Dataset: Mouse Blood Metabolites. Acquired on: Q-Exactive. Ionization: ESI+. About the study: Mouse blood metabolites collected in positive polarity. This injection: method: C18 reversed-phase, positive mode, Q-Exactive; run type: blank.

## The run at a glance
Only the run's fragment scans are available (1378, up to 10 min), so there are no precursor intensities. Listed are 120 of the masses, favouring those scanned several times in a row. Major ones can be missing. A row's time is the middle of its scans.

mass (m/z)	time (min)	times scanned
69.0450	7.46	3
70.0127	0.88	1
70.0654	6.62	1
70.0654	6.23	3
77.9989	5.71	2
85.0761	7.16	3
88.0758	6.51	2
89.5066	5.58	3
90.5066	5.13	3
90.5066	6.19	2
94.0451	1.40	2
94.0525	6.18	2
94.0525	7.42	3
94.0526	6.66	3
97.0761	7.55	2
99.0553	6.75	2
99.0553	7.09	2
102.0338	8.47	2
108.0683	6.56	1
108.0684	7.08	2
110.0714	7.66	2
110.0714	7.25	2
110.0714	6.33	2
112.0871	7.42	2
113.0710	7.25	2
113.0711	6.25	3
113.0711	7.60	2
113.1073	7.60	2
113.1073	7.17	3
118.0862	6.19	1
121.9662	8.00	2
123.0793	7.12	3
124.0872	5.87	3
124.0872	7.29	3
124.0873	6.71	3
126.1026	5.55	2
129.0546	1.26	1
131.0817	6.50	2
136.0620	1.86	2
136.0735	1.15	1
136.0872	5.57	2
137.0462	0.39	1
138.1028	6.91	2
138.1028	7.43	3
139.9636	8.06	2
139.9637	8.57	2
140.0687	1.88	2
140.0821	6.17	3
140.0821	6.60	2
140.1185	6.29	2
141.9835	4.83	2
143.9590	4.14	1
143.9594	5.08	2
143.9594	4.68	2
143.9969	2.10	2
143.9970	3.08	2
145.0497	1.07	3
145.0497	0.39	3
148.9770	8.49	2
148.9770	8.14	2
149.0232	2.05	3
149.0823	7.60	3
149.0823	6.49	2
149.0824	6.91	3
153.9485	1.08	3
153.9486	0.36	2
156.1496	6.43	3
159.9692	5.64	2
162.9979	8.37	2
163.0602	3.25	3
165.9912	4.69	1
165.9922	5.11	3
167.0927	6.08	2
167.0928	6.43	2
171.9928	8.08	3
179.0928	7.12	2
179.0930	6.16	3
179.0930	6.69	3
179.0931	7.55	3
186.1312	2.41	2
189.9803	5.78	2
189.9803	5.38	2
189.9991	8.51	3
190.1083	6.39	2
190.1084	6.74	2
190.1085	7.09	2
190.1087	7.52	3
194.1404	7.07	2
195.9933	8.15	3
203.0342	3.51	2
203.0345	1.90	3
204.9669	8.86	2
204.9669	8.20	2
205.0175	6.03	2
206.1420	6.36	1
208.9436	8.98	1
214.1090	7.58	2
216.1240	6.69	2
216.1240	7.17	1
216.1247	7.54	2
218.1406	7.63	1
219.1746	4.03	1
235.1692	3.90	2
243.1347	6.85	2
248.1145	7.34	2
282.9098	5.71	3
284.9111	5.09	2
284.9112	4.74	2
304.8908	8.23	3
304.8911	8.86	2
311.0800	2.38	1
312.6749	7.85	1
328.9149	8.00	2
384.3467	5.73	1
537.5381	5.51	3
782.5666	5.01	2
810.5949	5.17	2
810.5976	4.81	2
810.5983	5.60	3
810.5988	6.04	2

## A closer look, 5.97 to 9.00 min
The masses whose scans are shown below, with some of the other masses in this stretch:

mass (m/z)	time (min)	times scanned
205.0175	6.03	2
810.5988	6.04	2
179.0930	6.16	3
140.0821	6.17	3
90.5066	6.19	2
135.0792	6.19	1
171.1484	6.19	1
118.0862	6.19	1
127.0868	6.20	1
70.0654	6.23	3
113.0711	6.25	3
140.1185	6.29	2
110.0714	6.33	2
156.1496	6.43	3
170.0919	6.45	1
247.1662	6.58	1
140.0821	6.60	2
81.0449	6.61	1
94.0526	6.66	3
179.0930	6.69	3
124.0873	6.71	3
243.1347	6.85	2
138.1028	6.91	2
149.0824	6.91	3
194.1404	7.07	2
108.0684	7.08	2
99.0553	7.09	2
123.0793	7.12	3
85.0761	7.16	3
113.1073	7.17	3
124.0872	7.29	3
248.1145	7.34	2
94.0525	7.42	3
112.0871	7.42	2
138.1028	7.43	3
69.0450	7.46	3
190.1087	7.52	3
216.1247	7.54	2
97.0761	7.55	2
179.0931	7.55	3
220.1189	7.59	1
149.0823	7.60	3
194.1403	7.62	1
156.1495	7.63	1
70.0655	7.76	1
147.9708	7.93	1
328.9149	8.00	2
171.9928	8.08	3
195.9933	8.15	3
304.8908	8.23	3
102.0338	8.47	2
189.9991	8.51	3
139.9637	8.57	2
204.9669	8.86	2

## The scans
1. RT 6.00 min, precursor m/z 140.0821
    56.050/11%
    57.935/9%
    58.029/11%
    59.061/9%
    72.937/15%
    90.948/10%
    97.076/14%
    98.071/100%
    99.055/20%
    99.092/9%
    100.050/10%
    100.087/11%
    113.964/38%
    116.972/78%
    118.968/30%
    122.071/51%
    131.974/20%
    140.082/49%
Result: C6H10N3O+; most likely C6H9N3O as [M+H]+. No structure assigned.
Fragment ions: m/z 56.050 C3H6N+ | m/z 58.029 C2H4NO+ | m/z 59.061 C2H7N2+ | m/z 97.076 C5H9N2+ | m/z 98.071 C4H8N3+ | m/z 99.055 C4H7N2O+ | m/z 100.050 C3H6N3O+ | m/z 122.071 C6H8N3+ | m/z 140.082 C6H10N3O+ precursor

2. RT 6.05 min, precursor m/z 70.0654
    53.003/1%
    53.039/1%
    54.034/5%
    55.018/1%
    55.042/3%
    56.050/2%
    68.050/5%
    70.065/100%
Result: C4H8N+; most likely C4H7N as [M+H]+. No structure assigned.
Fragment ions: m/z 53.039 C4H5+ | m/z 54.034 C3H4N+ | m/z 56.050 C3H6N+ | m/z 70.065 C4H8N+ precursor
Ranked candidates for C4H7N [M+H]+: 1-Pyrroline, C1=NCCC1 (0.15) | 2-methylcyclopropan-1-imine, CC1CC1=N (0.04) | other (0.81)

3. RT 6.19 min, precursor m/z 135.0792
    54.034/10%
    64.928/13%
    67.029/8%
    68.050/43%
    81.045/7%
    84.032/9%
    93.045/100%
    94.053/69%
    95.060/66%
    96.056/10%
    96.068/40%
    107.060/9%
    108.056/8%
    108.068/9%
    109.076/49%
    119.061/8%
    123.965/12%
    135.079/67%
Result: Small ions: 119.061 C7H7N2+, 107.060 C6H7N2+, 95.060 C5H7N2+, 93.045 C5H5N2+, 81.045 C4H5N2+, 68.050 C4H6N+, 67.029 C3H3N2+.

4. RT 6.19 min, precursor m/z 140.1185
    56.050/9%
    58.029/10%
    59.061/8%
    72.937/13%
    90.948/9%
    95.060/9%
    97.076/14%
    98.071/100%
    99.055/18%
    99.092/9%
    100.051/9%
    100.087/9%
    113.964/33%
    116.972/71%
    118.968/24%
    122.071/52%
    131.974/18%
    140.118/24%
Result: C7H14N3+; most likely C7H13N3 as [M+H]+. No structure assigned. Some main peaks are unassigned, so the spectrum may be mixed.

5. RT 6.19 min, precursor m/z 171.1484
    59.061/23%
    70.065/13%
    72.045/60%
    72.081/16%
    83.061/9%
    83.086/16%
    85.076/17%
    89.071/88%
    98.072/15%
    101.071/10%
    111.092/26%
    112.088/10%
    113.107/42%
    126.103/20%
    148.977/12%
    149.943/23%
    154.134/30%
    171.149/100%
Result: [M+H]+ of C9H18N2O; best candidate, uncertain: 3-Cyclohexyl-1,1-dimethylurea, CN(C)C(=O)NC1CCCCC1.
Fragment ions: m/z 59.061 C2H7N2+ | m/z 70.065 C4H8N+ | m/z 72.045 C3H6NO+ | m/z 72.081 C4H10N+ | m/z 83.061 C4H7N2+ | m/z 83.086 C6H11+ | m/z 85.076 C4H9N2+ | m/z 89.071 C3H9N2O+ | m/z 101.071 C4H9N2O+ | m/z 111.092 C6H11N2+ | m/z 113.107 C6H13N2+ | m/z 171.149 C9H19N2O+ precursor
Ranked candidates for C9H18N2O [M+H]+: 3-Cyclohexyl-1,1-dimethylurea, CN(C)C(=O)NC1CCCCC1 (0.52) | other (0.48)

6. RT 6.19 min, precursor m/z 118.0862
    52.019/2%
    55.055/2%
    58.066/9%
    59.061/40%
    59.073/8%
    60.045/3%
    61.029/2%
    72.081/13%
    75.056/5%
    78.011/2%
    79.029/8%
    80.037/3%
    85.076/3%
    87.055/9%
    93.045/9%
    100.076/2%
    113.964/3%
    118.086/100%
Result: Composition C5H12NO2+; not identified further.

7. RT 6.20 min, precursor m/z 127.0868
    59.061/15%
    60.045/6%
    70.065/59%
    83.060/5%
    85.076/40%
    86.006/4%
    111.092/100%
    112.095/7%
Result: Composition C6H11N2O+; not identified further.
Fragment ions: m/z 59.061 C2H7N2+ | m/z 60.045 C2H6NO+ | m/z 70.065 C4H8N+ | m/z 83.060 C4H7N2+ | m/z 85.076 C4H9N2+

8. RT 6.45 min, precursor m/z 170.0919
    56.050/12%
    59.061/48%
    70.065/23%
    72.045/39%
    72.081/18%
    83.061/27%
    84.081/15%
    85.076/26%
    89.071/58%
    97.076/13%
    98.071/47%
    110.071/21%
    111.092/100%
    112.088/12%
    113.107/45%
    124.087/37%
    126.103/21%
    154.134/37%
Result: C7H12N3O2+; most likely C7H11N3O2 as [M+H]+. No structure assigned. A better scan would help confirm this.
Fragment ions: m/z 56.050 C3H6N+ | m/z 59.061 C2H7N2+ | m/z 70.065 C4H8N+ | m/z 72.045 C3H6NO+ | m/z 72.081 C4H10N+ | m/z 83.061 C4H7N2+ | m/z 84.081 C5H10N+ | m/z 85.076 C4H9N2+ | m/z 89.071 C3H9N2O+ | m/z 97.076 C5H9N2+ | m/z 98.071 C4H8N3+ | m/z 110.071 C5H8N3+ | m/z 111.092 C6H11N2+ | m/z 124.087 C6H10N3+ | m/z 126.103 C6H12N3+
Ranked candidates: 1-Methyl-L-histidine, Cn1cnc(CC(N)C(=O)O)c1 as [M+H]+ (0.06) | 3-methylhistidine, C[n+]1c[nH]cc1CC(N)C(=O)O as [M+H]+ (0.05) | 2-(1H-imidazol-5-ylmethylamino)propanoic acid, CC(NCc1cnc[nH]1)C(=O)O as [M+H]+ (0.04) | other (0.85)

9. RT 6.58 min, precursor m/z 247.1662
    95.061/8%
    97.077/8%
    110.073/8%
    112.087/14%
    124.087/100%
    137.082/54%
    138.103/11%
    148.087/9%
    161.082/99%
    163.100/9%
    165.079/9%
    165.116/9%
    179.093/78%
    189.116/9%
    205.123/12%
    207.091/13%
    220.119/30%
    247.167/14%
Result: Best ion formula, uncertain: C12H19N6+. This spectrum alone may not be enough to confirm it.
Fragment ions: m/z 95.061 C5H7N2+ | m/z 97.077 C5H9N2+ | m/z 110.073 C5H8N3+ | m/z 112.087 C5H10N3+ | m/z 124.087 C6H10N3+ | m/z 137.082 C6H9N4+ | m/z 138.103 C7H12N3+ | m/z 148.087 C8H10N3+ | m/z 161.082 C8H9N4+ | m/z 247.167 C12H19N6+ precursor

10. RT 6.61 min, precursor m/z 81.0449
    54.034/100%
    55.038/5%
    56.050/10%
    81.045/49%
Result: C4H5N2+; most likely C4H4N2 as [M+H]+. No structure assigned.
Fragment ions: m/z 54.034 C3H4N+ | m/z 81.045 C4H5N2+ precursor
Ranked candidates for C4H4N2 [M+H]+: Pyrazine, c1cnccn1 (0.22) | Pyrimidine, c1cncnc1 (0.22) | Pyridazine, c1ccnnc1 (0.07) | other (0.49)

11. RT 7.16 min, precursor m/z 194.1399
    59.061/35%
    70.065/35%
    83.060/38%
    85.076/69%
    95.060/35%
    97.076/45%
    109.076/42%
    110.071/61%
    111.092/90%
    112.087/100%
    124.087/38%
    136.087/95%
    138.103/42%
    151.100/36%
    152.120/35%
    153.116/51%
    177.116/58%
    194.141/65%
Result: Composition C9H16N5+; not identified further.
Fragment ions: m/z 59.061 C2H7N2+ | m/z 70.065 C4H8N+ | m/z 83.060 C4H7N2+ | m/z 85.076 C4H9N2+ | m/z 95.060 C5H7N2+ | m/z 97.076 C5H9N2+ | m/z 109.076 C6H9N2+ | m/z 110.071 C5H8N3+ | m/z 111.092 C6H11N2+ | m/z 112.087 C5H10N3+ | m/z 124.087 C6H10N3+ | m/z 136.087 C7H10N3+ | m/z 138.103 C7H12N3+ | m/z 194.141 C9H16N5+ precursor

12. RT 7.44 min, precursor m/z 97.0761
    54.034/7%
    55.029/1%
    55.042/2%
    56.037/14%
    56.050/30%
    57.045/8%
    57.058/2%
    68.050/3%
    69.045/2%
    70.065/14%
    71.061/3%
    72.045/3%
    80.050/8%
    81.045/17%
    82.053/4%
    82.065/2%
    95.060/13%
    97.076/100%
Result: Composition C5H9N2+; not identified further.
Fragment ions: m/z 54.034 C3H4N+ | m/z 55.029 C2H3N2+ | m/z 56.050 C3H6N+ | m/z 57.045 C2H5N2+ | m/z 68.050 C4H6N+ | m/z 69.045 C3H5N2+ | m/z 70.065 C4H8N+ | m/z 71.061 C3H7N2+ | m/z 80.050 C5H6N+ | m/z 81.045 C4H5N2+ | m/z 97.076 C5H9N2+ precursor

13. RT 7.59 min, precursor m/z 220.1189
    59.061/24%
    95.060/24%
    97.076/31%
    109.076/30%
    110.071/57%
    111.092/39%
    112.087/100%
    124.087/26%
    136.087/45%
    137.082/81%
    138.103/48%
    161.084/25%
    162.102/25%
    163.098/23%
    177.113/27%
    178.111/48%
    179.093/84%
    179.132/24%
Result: Best ion formula, uncertain: C10H14N5O+.
Fragment ions: m/z 59.061 C2H7N2+ | m/z 95.060 C5H7N2+ | m/z 97.076 C5H9N2+ | m/z 109.076 C6H9N2+ | m/z 110.071 C5H8N3+ | m/z 111.092 C6H11N2+ | m/z 112.087 C5H10N3+ | m/z 124.087 C6H10N3+ | m/z 136.087 C7H10N3+ | m/z 137.082 C6H9N4+ | m/z 138.103 C7H12N3+ | m/z 162.102 C9H12N3+ | m/z 163.098 C8H11N4+ | m/z 179.093 C8H11N4O+

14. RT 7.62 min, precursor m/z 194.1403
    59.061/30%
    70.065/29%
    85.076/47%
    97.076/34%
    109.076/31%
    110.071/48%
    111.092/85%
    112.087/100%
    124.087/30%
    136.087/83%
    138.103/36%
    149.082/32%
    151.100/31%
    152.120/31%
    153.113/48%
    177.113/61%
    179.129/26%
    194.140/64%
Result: Composition C9H16N5+; not identified further.
Fragment ions: m/z 59.061 C2H7N2+ | m/z 70.065 C4H8N+ | m/z 85.076 C4H9N2+ | m/z 97.076 C5H9N2+ | m/z 109.076 C6H9N2+ | m/z 110.071 C5H8N3+ | m/z 111.092 C6H11N2+ | m/z 112.087 C5H10N3+ | m/z 124.087 C6H10N3+ | m/z 136.087 C7H10N3+ | m/z 138.103 C7H12N3+ | m/z 149.082 C7H9N4+ | m/z 153.113 C7H13N4+ | m/z 194.140 C9H16N5+ precursor

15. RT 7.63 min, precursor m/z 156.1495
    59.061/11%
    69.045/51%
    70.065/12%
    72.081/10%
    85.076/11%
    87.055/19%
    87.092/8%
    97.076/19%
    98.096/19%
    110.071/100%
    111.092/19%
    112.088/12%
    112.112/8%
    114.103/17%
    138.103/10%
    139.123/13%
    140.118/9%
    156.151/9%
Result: C8H18N3+; most likely C8H17N3 as [M+H]+. No structure assigned.
Fragment ions: m/z 59.061 C2H7N2+ | m/z 69.045 C3H5N2+ | m/z 70.065 C4H8N+ | m/z 72.081 C4H10N+ | m/z 85.076 C4H9N2+ | m/z 87.092 C4H11N2+ | m/z 97.076 C5H9N2+ | m/z 98.096 C6H12N+ | m/z 111.092 C6H11N2+ | m/z 112.088 C5H10N3+ | m/z 112.112 C7H14N+ | m/z 114.103 C5H12N3+ | m/z 139.123 C8H15N2+ | m/z 140.118 C7H14N3+ | m/z 156.151 C8H18N3+ precursor

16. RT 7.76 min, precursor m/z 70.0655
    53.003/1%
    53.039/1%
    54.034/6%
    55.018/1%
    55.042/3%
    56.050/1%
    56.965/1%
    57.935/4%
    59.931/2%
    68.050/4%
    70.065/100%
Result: C4H8N+; most likely C4H7N as [M+H]+. No structure assigned.

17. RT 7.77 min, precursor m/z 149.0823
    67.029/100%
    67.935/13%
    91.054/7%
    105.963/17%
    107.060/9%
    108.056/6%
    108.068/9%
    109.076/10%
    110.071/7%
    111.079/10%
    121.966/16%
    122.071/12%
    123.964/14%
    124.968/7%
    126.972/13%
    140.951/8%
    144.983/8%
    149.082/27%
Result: C7H9N4+; most likely C7H8N4 as [M+H]+. No structure assigned.
Fragment ions: m/z 67.029 C3H3N2+ | m/z 107.060 C6H7N2+ | m/z 108.056 C5H6N3+ | m/z 109.076 C6H9N2+ | m/z 110.071 C5H8N3+ | m/z 122.071 C6H8N3+ | m/z 149.082 C7H9N4+ precursor
Ranked candidates for C7H8N4 [M+H]+: 3,4-dimethylpyrazolo[5,1-c][1,2,4]triazine, Cc1nnc2ccnn2c1C (0.07) | (4,6-Dimethylpyrimidin-2-yl)cyanamide, Cc1cc(C)nc(NC#N)n1 (0.06) | 7,8-dimethylpyrazolo[1,5-b][1,2,4]triazine, Cc1nn2nccnc2c1C (0.06) | other (0.81)

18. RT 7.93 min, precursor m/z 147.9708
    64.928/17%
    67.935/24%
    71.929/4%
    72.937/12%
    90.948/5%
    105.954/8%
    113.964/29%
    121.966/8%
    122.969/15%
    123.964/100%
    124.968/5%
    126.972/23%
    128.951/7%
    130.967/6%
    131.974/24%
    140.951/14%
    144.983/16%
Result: Likely inorganic or metal-containing ion.

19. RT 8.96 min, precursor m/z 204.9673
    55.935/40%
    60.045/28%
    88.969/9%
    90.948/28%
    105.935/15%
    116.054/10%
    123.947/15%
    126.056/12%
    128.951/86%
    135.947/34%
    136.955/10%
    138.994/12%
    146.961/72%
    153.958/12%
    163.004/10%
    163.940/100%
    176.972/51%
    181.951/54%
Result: Likely inorganic or metal-containing ion.

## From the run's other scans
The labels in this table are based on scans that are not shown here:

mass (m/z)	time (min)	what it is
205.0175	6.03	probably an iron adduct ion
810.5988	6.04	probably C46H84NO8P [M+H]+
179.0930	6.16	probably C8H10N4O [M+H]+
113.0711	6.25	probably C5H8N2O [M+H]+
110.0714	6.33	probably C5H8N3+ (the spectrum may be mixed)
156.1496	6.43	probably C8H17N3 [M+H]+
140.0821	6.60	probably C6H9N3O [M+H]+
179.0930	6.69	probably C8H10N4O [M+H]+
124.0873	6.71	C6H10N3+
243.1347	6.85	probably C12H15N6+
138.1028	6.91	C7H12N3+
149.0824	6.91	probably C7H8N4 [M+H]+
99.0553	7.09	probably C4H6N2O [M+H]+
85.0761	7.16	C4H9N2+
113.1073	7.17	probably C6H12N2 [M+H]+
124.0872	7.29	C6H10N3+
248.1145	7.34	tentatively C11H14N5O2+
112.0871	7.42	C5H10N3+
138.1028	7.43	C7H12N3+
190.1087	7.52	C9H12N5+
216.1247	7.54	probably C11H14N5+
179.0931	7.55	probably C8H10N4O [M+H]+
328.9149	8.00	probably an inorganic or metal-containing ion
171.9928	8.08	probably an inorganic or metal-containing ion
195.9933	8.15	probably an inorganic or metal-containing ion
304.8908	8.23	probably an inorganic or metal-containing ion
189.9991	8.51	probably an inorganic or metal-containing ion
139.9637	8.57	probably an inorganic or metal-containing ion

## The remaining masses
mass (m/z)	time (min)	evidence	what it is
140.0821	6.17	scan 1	probably C6H9N3O [M+H]+
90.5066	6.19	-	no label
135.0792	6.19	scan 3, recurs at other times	no label (perhaps background, or a peak's tail)
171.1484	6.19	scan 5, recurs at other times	tentatively 3-Cyclohexyl-1,1-dimethylurea, C9H18N2O [M+H]+ (perhaps background, or a peak's tail)
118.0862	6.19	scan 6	probably C5H12NO2+
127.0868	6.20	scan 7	C6H11N2O+
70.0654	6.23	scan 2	probably C4H7N [M+H]+
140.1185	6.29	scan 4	probably C7H13N3 [M+H]+ (the spectrum may be mixed)
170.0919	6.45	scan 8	probably C7H11N3O2 [M+H]+
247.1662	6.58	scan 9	tentatively C12H19N6+
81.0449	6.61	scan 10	probably C4H4N2 [M+H]+
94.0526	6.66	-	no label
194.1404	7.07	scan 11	C9H16N5+
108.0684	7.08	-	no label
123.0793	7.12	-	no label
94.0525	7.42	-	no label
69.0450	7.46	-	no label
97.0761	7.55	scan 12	C5H9N2+
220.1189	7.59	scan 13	tentatively C10H14N5O+
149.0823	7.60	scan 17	probably C7H8N4 [M+H]+
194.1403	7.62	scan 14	C9H16N5+
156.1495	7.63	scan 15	probably C8H17N3 [M+H]+
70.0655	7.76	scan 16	probably C4H7N [M+H]+
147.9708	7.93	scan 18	probably an inorganic or metal-containing ion
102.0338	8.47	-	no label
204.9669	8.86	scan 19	probably an inorganic or metal-containing ion